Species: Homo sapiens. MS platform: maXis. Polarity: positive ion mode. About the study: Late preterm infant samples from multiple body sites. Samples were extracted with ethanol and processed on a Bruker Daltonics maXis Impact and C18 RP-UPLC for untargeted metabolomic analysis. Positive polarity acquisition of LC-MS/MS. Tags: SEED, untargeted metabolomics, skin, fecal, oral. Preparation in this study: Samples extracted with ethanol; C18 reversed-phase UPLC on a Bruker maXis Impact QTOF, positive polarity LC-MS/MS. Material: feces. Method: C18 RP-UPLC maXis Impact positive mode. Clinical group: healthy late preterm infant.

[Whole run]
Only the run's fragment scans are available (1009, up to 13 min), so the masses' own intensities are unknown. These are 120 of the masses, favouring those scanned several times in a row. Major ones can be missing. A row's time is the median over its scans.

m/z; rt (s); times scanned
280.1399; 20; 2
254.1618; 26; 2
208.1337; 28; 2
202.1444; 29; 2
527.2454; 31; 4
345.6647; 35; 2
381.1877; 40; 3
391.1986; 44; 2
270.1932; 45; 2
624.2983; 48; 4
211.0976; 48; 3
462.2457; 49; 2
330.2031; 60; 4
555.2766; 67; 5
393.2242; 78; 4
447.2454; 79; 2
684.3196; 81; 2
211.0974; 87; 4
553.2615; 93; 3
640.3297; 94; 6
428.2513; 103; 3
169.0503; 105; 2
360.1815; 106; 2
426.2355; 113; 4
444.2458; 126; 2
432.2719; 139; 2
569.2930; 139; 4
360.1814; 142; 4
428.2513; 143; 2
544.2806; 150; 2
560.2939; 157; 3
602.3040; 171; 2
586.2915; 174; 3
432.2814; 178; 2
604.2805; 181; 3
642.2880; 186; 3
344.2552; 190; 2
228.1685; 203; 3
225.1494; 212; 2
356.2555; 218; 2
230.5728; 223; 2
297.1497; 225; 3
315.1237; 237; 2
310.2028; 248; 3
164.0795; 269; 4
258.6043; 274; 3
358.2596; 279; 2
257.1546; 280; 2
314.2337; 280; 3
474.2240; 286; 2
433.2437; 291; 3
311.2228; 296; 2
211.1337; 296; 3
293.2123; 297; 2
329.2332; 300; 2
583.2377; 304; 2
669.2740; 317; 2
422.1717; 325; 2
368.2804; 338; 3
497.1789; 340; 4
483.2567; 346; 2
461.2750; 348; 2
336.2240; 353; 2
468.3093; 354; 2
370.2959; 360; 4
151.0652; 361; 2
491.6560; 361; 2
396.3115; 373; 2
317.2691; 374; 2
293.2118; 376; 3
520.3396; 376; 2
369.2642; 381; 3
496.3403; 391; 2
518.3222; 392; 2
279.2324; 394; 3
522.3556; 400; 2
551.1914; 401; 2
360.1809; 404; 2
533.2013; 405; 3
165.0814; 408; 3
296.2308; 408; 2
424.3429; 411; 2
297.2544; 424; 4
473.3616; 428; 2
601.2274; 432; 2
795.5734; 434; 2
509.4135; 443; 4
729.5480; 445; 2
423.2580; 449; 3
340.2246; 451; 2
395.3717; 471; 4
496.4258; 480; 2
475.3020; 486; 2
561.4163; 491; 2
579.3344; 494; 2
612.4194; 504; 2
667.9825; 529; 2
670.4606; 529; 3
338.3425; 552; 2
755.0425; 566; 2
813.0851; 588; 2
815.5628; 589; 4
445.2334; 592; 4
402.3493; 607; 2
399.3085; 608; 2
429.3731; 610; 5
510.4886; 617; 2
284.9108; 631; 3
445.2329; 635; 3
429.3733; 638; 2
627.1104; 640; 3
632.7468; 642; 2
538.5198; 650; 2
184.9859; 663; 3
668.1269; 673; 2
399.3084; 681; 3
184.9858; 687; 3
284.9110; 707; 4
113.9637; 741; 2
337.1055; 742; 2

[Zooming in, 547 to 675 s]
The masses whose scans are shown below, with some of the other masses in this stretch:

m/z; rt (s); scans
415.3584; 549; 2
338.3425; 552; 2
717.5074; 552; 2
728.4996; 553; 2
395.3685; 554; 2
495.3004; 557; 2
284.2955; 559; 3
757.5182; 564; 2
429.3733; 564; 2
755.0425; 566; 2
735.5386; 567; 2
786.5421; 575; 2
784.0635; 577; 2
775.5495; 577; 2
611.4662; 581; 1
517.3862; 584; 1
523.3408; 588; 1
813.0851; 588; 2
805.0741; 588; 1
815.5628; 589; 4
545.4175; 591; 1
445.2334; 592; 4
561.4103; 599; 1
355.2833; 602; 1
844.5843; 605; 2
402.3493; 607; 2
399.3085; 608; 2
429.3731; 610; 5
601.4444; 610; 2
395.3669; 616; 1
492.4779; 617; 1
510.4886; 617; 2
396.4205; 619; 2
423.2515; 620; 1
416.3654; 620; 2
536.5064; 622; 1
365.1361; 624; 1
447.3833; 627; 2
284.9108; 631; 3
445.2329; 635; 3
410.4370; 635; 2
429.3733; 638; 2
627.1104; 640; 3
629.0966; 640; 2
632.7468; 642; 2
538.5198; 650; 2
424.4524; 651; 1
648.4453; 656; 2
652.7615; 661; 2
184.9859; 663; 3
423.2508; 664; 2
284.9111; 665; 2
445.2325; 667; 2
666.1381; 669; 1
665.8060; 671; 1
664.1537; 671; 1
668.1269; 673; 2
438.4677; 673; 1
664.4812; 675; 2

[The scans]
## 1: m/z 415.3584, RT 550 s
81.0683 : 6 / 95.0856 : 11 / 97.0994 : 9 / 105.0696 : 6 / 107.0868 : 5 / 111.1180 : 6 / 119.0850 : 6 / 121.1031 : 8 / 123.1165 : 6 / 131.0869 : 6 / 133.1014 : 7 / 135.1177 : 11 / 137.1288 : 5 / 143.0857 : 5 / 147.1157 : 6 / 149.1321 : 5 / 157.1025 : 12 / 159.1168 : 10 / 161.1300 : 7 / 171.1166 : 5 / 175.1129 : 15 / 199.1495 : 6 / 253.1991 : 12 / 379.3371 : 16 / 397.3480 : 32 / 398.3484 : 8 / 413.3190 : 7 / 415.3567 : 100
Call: Likely formula C28H46O2 ([M+H]+, ion C28H47O2+). Class: Steroids and steroid derivatives.
Annotated peaks:
m/z 95.0856 C7H11+
m/z 105.0696 C8H9+
m/z 111.1180 C8H15+
m/z 119.0850 C9H11+
m/z 123.1165 C9H15+
m/z 133.1014 C10H13+
m/z 135.1177 C10H15+
m/z 143.0857 C11H11+
m/z 149.1321 C11H17+
m/z 159.1168 C12H15+
m/z 171.1166 C13H15+
m/z 175.1129 C12H15O+
m/z 199.1495 C15H19+
m/z 379.3371 C28H43+ loss of 2 H2O
m/z 397.3480 C28H45O+ loss of H2O
m/z 415.3567 C28H47O2+ precursor
Structure candidates for C28H46O2 [M+H]+, most likely first:
CC(C)C(C)CCC(C)C1CCC2C3C(C=O)=C4CC(O)CCC4(C)C3CCC12C (0.17)
7-Ketocampesterol, CC(C)C(C)CCC(C)C1CCC2C3C(=O)C=C4CC(O)CCC4(C)C3CCC12C (0.12)
CCC(CCCC1CCC2C3C(=O)C=C4CC(O)CCC4(C)C3CCC12C)C(C)C (0.03)
not listed (0.68)

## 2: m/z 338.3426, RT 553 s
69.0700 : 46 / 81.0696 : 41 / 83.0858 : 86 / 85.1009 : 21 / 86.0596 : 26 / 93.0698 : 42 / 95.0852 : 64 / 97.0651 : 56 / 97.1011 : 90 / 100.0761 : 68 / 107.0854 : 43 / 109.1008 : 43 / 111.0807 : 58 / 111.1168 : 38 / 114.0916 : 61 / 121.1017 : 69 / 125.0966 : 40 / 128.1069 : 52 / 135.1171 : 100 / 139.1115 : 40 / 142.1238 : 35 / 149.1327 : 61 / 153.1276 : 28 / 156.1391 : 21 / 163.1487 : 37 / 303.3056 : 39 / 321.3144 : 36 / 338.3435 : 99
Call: Likely formula C22H43NO ([M+H]+, ion C22H44NO+). Class: Fatty Acyls.
Annotated peaks:
m/z 69.0700 C5H9+
m/z 81.0696 C6H9+
m/z 83.0858 C6H11+
m/z 85.1009 C6H13+
m/z 86.0596 C4H8NO+
m/z 93.0698 C7H9+
m/z 95.0852 C7H11+
m/z 97.0651 C6H9O+
m/z 97.1011 C7H13+
m/z 100.0761 C5H10NO+
m/z 107.0854 C8H11+
m/z 109.1008 C8H13+
m/z 111.0807 C7H11O+
m/z 111.1168 C8H15+
m/z 114.0916 C6H12NO+
m/z 121.1017 C9H13+
m/z 125.0966 C8H13O+
m/z 128.1069 C7H14NO+
m/z 135.1171 C10H15+
m/z 139.1115 C9H15O+ loss of C13H29N
m/z 142.1238 C8H16NO+ loss of C14H28
m/z 149.1327 C11H17+
m/z 153.1276 C10H17O+ loss of C12H27N
m/z 156.1391 C9H18NO+ loss of C13H26
m/z 163.1487 C12H19+
m/z 303.3056 C22H39+ loss of H2O + NH3
m/z 321.3144 C22H41O+ loss of NH3
m/z 338.3435 C22H44NO+ precursor

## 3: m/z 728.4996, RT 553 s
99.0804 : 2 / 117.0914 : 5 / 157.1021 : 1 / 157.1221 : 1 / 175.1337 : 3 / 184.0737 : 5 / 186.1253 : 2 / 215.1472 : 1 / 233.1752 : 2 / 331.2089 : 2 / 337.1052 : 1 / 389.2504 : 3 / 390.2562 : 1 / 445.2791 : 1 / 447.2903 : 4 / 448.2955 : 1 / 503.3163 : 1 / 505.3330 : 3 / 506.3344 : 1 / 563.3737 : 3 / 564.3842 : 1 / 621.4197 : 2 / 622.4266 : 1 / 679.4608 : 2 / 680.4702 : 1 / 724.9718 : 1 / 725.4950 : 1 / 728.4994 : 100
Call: Low-mass fragments fit 157.1021 C12H13+, 117.0914 C6H13O2+.

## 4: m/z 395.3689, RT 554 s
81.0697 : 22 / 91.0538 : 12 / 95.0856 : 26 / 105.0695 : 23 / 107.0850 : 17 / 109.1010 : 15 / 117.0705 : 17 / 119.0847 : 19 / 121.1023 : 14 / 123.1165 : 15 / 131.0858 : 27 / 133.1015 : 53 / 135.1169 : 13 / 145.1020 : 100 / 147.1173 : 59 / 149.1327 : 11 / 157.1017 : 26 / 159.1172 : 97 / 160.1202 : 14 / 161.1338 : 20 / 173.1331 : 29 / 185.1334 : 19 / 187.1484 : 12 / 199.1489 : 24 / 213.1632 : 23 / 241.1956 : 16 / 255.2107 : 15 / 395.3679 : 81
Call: Best ion formula, uncertain: C29H47+. Class: Steroids and steroid derivatives.
Annotated peaks:
m/z 81.0697 C6H9+
m/z 91.0538 C7H7+
m/z 95.0856 C7H11+
m/z 105.0695 C8H9+
m/z 107.0850 C8H11+
m/z 109.1010 C8H13+
m/z 117.0705 C9H9+
m/z 121.1023 C9H13+
m/z 123.1165 C9H15+
m/z 131.0858 C10H11+
m/z 133.1015 C10H13+
m/z 135.1169 C10H15+
m/z 145.1020 C11H13+
m/z 147.1173 C11H15+
m/z 149.1327 C11H17+
m/z 157.1017 C12H13+
m/z 159.1172 C12H15+
m/z 173.1331 C13H17+
m/z 185.1334 C14H17+
m/z 187.1484 C14H19+
m/z 199.1489 C15H19+ loss of C14H28
m/z 213.1632 C16H21+ loss of C13H26
m/z 241.1956 C18H25+ loss of C11H22
m/z 255.2107 C19H27+ loss of C10H20
m/z 395.3679 C29H47+ precursor
Structure candidates, most likely first:
Ikshusterol, CCC(CCC(C)C1CCC2C3C(O)C=C4CC(O)CCC4(C)C3CCC12C)C(C)C as [M+H-2H2O]+ (0.19)
Stigmast-4-ene-3,6-diol, CCC(CCC(C)C1CCC2C3CC(O)C4=CC(O)CCC4(C)C3CCC12C)C(C)C as [M+H-2H2O]+ (0.04)
CCC(CCC(C)C1CCC2C3C=CC4=CC=CCC4(C)C3CCC12C)C(C)C as [M+H]+ (0.04)
not listed (0.73)

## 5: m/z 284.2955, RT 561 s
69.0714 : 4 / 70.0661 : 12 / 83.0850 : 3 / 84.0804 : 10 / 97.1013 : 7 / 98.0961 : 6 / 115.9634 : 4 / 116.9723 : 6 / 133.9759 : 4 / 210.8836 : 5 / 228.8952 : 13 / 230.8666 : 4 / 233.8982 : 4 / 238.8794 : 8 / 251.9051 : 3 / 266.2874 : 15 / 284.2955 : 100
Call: Likely formula C18H37NO ([M+H]+, ion C18H38NO+).

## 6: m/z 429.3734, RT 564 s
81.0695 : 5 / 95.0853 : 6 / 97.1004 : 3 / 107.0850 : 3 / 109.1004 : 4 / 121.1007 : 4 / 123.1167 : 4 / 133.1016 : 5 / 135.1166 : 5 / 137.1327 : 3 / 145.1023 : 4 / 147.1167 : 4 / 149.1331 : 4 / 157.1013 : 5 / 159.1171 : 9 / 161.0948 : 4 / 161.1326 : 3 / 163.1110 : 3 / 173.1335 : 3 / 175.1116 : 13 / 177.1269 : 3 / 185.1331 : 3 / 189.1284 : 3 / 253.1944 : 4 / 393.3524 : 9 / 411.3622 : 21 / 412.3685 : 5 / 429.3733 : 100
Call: Tentatively CCC(CCC(C)C1CCC2C3C(=O)C=C4CC(O)CCC4(C)C3CCC12C)C(C)C or a related isomer (C29H48O2, [M+H]+). Class: Steroids and steroid derivatives.
Annotated peaks:
m/z 81.0695 C6H9+
m/z 95.0853 C7H11+
m/z 97.1004 C7H13+
m/z 107.0850 C8H11+
m/z 121.1007 C9H13+
m/z 123.1167 C9H15+
m/z 133.1016 C10H13+
m/z 135.1166 C10H15+
m/z 137.1327 C10H17+
m/z 145.1023 C11H13+
m/z 147.1167 C11H15+
m/z 149.1331 C11H17+
m/z 157.1013 C12H13+
m/z 159.1171 C12H15+
m/z 161.1326 C12H17+
m/z 173.1335 C13H17+
m/z 175.1116 C12H15O+
m/z 177.1269 C12H17O+
m/z 185.1331 C14H17+
m/z 189.1284 C13H17O+
m/z 393.3524 C29H45+ loss of 2 H2O
m/z 411.3622 C29H47O+ loss of H2O
m/z 429.3733 C29H49O2+ precursor
Structure candidates for C29H48O2 [M+H]+, most likely first:
CCC(CCC(C)C1CCC2C3C(=O)C=C4CC(O)CCC4(C)C3CCC12C)C(C)C (0.24)
6alpha-hydroxystigmast-4-en-3-one, CCC(CCC(C)C1CCC2C3CC(O)C4=CC(=O)CCC4(C)C3CCC12C)C(C)C (0.10)
CCC(CCC(C)C1CCC2C3C(C=O)=C4CC(O)CCC4(C)C3CCC12C)C(C)C (0.05)
not listed (0.61)

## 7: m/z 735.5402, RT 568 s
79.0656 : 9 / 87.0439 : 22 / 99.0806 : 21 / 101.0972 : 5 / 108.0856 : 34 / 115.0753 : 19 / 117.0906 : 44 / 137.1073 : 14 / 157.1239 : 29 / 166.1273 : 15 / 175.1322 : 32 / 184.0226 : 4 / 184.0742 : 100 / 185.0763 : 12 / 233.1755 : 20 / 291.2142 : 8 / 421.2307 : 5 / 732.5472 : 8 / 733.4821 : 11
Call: Best ion formula, uncertain: C42H76N2O6P+. This scan alone may not settle the call.
Annotated peaks:
m/z 87.0439 C4H7O2+
m/z 99.0806 C6H11O+
m/z 101.0972 C6H13O+
m/z 115.0753 C6H11O2+
m/z 117.0906 C6H13O2+
m/z 137.1073 C8H13N2+
m/z 175.1322 C9H19O3+
m/z 184.0742 C5H15NO4P+

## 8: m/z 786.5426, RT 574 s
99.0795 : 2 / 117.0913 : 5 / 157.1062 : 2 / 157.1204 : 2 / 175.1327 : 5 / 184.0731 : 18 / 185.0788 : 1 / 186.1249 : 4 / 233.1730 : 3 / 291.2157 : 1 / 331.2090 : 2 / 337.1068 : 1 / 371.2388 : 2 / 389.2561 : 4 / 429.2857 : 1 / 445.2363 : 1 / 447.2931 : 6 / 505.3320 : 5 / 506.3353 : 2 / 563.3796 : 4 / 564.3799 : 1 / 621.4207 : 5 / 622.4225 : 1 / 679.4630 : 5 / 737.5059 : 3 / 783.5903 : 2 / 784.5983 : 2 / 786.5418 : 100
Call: Best ion formula, uncertain: C44H78NNaO7P+. Another ion of the same compound would help confirm this.
Annotated peaks:
m/z 117.0913 C6H13O2+
m/z 175.1327 C9H19O3+
m/z 186.1249 C11H17NNa+
m/z 445.2363 C22H38O7P+
m/z 447.2931 C26H42NO3P+•
m/z 786.5418 C44H78NNaO7P+ precursor

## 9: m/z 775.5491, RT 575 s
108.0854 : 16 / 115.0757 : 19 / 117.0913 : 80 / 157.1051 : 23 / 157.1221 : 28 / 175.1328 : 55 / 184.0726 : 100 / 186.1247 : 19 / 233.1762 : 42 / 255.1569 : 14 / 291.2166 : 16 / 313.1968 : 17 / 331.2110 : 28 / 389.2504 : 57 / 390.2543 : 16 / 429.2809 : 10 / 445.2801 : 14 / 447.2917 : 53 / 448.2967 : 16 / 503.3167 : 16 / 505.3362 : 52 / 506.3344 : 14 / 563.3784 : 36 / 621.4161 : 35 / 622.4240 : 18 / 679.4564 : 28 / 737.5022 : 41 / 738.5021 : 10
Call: Low-mass fragments fit 115.0757 C6H11O2+.

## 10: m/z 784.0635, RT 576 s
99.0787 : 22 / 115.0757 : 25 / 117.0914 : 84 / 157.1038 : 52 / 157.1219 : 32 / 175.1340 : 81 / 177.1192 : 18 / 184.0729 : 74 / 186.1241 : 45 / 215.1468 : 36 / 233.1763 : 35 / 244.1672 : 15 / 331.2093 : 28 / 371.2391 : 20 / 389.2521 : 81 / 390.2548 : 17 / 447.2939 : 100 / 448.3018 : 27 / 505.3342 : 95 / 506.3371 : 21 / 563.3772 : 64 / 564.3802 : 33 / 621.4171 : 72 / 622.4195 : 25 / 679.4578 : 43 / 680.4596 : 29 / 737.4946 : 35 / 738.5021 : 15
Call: Low-mass fragments fit 117.0914 C6H13O2+, 115.0757 C6H11O2+.

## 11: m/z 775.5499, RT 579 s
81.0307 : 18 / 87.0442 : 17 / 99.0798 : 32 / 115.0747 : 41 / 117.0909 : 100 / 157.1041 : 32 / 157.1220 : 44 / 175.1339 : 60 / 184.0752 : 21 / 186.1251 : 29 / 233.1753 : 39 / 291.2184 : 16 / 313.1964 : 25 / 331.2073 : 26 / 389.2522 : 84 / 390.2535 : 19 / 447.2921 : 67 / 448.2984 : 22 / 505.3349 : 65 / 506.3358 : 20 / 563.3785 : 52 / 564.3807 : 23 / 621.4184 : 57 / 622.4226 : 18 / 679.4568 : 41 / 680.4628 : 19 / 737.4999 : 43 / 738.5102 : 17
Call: Low-mass fragments fit 87.0442 C4H7O2+.

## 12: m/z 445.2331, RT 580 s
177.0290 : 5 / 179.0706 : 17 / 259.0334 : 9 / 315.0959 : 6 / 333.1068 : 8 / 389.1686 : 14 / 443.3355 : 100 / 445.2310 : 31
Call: Best ion formula, uncertain: C20H39NaO7P+. Some main peaks are unassigned, so the spectrum may be mixed.

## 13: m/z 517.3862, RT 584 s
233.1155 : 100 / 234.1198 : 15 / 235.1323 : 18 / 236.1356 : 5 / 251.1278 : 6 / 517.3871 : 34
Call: Likely formula C30H54O5 ([M+Na]+, ion C30H54NaO5+).
Annotated peaks:
m/z 233.1155 C12H18NaO3+
m/z 235.1323 C14H19O3+
m/z 251.1278 C14H19O4+
m/z 517.3871 C30H54NaO5+ precursor

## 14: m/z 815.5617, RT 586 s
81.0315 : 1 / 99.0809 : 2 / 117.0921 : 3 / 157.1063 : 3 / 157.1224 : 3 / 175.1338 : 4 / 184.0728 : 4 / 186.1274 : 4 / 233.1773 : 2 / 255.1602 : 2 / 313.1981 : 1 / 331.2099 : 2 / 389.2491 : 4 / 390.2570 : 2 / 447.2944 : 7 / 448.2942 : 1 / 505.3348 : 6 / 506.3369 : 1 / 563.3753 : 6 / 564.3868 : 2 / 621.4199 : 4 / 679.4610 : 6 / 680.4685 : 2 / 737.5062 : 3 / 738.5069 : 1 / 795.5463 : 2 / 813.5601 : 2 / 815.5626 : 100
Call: Low-mass fragments fit 117.0921 C6H13O2+, 99.0809 C6H11O+.

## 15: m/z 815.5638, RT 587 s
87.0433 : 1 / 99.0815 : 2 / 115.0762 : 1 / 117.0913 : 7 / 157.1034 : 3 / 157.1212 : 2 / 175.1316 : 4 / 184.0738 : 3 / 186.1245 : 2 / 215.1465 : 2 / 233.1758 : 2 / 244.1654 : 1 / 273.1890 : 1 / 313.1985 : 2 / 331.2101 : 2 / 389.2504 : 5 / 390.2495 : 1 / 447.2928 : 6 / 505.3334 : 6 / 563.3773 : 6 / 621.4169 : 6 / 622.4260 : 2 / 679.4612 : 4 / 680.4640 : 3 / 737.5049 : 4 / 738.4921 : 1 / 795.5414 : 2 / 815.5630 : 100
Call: Low-mass fragments fit 115.0762 C6H11O2+, 99.0815 C6H11O+, 87.0433 C4H7O2+.

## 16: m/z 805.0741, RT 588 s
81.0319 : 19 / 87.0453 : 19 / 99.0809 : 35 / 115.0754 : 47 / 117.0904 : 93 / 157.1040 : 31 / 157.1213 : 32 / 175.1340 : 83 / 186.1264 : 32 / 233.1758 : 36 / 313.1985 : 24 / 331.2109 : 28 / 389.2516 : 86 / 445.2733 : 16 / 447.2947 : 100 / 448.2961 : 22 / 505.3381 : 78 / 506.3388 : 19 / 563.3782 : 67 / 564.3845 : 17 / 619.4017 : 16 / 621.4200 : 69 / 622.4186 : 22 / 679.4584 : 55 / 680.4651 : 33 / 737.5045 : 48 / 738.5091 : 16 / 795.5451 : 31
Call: Low-mass fragments fit 99.0809 C6H11O+.

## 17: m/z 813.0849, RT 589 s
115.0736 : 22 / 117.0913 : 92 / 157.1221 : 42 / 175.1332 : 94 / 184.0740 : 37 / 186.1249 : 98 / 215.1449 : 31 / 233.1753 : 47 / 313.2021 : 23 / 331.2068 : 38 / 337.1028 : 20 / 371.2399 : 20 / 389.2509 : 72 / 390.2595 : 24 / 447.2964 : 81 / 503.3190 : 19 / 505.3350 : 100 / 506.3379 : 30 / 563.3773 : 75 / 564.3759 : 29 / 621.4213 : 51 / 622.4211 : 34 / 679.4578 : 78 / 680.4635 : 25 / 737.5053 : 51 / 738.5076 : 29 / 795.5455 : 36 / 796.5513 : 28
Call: Low-mass fragments fit 117.0913 C6H13O2+.

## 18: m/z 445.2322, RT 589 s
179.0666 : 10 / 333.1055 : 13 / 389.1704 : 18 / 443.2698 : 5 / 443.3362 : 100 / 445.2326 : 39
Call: Best ion formula, uncertain: C20H39NaO7P+. Another ion of the same compound would help confirm this.

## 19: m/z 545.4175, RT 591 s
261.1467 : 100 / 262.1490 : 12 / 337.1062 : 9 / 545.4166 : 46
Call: Likely formula C32H58O5 ([M+Na]+, ion C32H58NaO5+).
Annotated peaks:
m/z 261.1467 C14H22NaO3+
m/z 545.4166 C32H58NaO5+ precursor
Structure candidates for C32H58O5 [M+Na]+, most likely first:
CCCCCCCCCCCCCCCCCC(=O)OC1CCC(C)C23OC(C)C(CC(O)C12C)C3O (in silico) (0.04)
CCCCCCCCCCCCCCCCCC(=O)OC1CCC(O)C2CC(=O)OC(C)CCCCC12 (in silico) (0.03)
CCCCCCCCCCCCCCCCCOC1OC2OC3(C)CCC4C(C)CCC(C1C)C24OO3 (in silico) (0.03)
not listed (0.90)

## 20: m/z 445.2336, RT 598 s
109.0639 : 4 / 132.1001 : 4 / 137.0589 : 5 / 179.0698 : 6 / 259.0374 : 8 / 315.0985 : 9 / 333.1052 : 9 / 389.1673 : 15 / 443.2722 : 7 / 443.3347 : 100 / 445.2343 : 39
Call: Composition C20H39NaO7P+; not identified further. Another ion of the same compound would help confirm this. Some main peaks are unassigned, so the spectrum may be mixed.

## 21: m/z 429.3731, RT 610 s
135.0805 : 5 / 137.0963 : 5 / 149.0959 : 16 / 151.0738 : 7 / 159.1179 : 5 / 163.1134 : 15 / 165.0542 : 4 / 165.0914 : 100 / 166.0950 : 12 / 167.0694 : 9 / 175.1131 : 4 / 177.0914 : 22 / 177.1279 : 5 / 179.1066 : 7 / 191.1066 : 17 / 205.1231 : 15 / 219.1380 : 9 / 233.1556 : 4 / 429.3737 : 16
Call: Best ion formula, uncertain: C29H49O2+.
Annotated peaks:
m/z 135.0805 C9H11O+
m/z 137.0963 C9H13O+
m/z 149.0959 C10H13O+
m/z 159.1179 C12H15+
m/z 165.0914 C10H13O2+
m/z 175.1131 C12H15O+
m/z 177.0914 C11H13O2+
m/z 177.1279 C12H17O+
m/z 179.1066 C11H15O2+
m/z 191.1066 C12H15O2+
m/z 205.1231 C13H17O2+
m/z 219.1380 C14H19O2+
m/z 429.3737 C29H49O2+ precursor

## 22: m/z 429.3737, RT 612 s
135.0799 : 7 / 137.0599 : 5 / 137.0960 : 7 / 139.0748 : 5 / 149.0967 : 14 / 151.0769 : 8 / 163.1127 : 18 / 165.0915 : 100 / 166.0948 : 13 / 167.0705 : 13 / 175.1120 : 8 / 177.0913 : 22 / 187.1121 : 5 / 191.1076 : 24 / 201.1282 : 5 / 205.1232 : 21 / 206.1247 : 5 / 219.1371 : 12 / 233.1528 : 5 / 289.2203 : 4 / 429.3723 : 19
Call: Best ion formula, uncertain: C29H49O2+.
Annotated peaks:
m/z 135.0799 C9H11O+
m/z 137.0599 C8H9O2+
m/z 137.0960 C9H13O+
m/z 139.0748 C8H11O2+
m/z 149.0967 C10H13O+
m/z 163.1127 C11H15O+
m/z 165.0915 C10H13O2+
m/z 175.1120 C12H15O+
m/z 177.0913 C11H13O2+
m/z 187.1121 C13H15O+
m/z 191.1076 C12H15O2+
m/z 201.1282 C14H17O+
m/z 205.1232 C13H17O2+
m/z 219.1371 C14H19O2+
m/z 233.1528 C15H21O2+ loss of C14H28
m/z 429.3723 C29H49O2+ precursor

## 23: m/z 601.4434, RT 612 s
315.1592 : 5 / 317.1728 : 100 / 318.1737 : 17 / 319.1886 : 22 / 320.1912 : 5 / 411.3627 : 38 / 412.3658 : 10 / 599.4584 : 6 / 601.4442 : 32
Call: Ranked ion formulas (unconfirmed): C32H61N2O8+, score 0.11.

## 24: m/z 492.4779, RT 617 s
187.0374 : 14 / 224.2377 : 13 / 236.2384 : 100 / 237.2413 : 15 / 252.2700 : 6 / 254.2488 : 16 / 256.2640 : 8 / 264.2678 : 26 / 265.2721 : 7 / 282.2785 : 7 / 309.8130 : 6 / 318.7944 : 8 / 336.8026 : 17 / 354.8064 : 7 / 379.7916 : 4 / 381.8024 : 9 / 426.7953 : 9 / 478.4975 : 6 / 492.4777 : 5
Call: A weak lead: Cer 32:1;O2, C32H63NO3, [M+H-H2O]+.
Annotated peaks:
m/z 224.2377 C15H30N+
m/z 236.2384 C16H30N+
m/z 252.2700 C17H34N+
m/z 254.2488 C16H32NO+
m/z 256.2640 C16H34NO+
m/z 264.2678 C18H34N+
m/z 282.2785 C18H36NO+
m/z 492.4777 C32H62NO2+ precursor

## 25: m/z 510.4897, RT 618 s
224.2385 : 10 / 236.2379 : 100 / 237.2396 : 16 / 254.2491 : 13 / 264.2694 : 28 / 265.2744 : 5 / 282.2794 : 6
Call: Elutes with scan 24, and the two masses fit one molecule, C32H63NO3, as [M+H-H2O]+ there and [M+H]+ here. Probably Cer 32:1;O2, C32H63NO3, as [M+H]+.
Annotated peaks:
m/z 224.2385 C15H30N+
m/z 236.2379 C16H30N+
m/z 254.2491 C16H32NO+
m/z 264.2694 C18H34N+
m/z 282.2794 C18H36NO+

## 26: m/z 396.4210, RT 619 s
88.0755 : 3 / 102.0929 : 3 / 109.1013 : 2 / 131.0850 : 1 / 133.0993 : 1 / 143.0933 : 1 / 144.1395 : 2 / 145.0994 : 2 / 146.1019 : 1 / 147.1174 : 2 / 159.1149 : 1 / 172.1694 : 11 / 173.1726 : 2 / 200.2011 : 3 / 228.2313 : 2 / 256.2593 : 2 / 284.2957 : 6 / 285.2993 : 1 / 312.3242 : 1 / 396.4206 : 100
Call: Tentatively N-octyloctadecanamide, CCCCCCCCCCCCCCCCCC(=O)NCCCCCCCC or a related isomer (C26H53NO, [M+H]+). Class: Fatty Acyls.
Annotated peaks:
m/z 88.0755 C4H10NO+
m/z 109.1013 C8H13+
m/z 144.1395 C8H18NO+
m/z 172.1694 C10H22NO+
m/z 200.2011 C12H26NO+ loss of C14H28
m/z 228.2313 C14H30NO+ loss of C12H24
m/z 284.2957 C18H38NO+ loss of C8H16
m/z 396.4206 C26H54NO+ precursor
Structure candidates for C26H53NO [M+H]+, most likely first:
N-octyloctadecanamide, CCCCCCCCCCCCCCCCCC(=O)NCCCCCCCC (0.13)
N-hexadecyldecanamide, CCCCCCCCCCCCCCCCNC(=O)CCCCCCCCC (0.12)
16-methyl-N-octylheptadecanamide, CCCCCCCCNC(=O)CCCCCCCCCCCCCCC(C)C (0.07)
N,N-dioctyldecanamide, CCCCCCCCCC(=O)N(CCCCCCCC)CCCCCCCC (0.04)
not listed (0.64)

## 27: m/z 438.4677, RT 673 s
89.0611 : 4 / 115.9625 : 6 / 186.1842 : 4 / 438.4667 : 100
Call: Best ion formula, uncertain: C29H60NO+. This scan alone may not settle the call.

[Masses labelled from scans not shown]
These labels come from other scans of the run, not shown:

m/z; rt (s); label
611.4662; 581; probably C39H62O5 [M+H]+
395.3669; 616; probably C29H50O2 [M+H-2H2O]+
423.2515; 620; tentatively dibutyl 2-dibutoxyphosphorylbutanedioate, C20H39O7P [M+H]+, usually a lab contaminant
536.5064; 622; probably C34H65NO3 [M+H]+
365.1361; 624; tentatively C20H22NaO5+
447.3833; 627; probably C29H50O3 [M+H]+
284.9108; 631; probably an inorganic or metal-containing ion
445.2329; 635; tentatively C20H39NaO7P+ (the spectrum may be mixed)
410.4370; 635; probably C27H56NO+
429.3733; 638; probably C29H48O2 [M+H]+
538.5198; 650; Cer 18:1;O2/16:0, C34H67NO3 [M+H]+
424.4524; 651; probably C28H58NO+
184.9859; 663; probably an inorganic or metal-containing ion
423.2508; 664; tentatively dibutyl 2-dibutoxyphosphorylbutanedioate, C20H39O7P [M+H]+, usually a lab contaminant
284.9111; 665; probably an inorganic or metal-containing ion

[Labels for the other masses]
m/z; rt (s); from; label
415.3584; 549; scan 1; probably C28H46O2 [M+H]+
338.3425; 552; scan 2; probably C22H43NO [M+H]+
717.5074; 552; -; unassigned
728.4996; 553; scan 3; unassigned
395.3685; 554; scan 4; tentatively C29H47+
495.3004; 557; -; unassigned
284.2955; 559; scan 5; probably C18H37NO [M+H]+
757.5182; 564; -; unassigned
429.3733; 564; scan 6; tentatively CCC(CCC(C)C1CCC2C3C(=O)C=C4CC(O)CCC4(C)C3CCC12C)C(C)C or an isomer, C29H48O2 [M+H]+
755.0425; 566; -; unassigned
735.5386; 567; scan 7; tentatively C42H76N2O6P+
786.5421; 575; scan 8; tentatively C44H78NNaO7P+
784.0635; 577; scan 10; unassigned
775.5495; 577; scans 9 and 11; unassigned
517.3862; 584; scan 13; probably C30H54O5 [M+Na]+
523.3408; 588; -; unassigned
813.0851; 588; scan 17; unassigned
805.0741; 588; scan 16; unassigned
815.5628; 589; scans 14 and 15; unassigned
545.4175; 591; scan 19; probably C32H58O5 [M+Na]+
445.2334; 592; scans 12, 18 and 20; tentatively C20H39NaO7P+ (the spectrum may be mixed)
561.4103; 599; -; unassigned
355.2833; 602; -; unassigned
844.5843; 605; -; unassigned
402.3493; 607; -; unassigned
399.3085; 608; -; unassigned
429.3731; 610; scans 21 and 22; tentatively C29H49O2+
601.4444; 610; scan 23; unassigned
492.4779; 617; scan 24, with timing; probably [M+H-H2O]+ of the molecule that gives 510.4886 (likely Cer 32:1;O2)
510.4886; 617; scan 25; likely Cer 32:1;O2, C32H63NO3 [M+H]+
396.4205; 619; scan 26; tentatively N-octyloctadecanamide or an isomer, C26H53NO [M+H]+, usually a lab contaminant
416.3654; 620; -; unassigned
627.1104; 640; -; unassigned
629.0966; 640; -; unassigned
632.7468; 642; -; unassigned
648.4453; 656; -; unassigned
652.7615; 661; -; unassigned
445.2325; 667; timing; probably [M+Na]+ of the molecule that gives 423.2508 (tentatively dibutyl 2-dibutoxyphosphorylbutanedioate), usually a lab contaminant
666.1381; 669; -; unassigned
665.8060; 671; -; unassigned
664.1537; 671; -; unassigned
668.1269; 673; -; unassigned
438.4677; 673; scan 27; tentatively C29H60NO+
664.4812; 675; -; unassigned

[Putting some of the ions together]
- At 617 s, 2 masses probably come from one molecule, likely Cer 32:1;O2 (C32H63NO3): 510.4886 [M+H]+ and 492.4779 [M+H-H2O]+.
- At 664 s, 2 masses probably come from one molecule, tentatively dibutyl 2-dibutoxyphosphorylbutanedioate (C20H39O7P), usually a lab contaminant: 423.2508 [M+H]+ and 445.2325 [M+Na]+.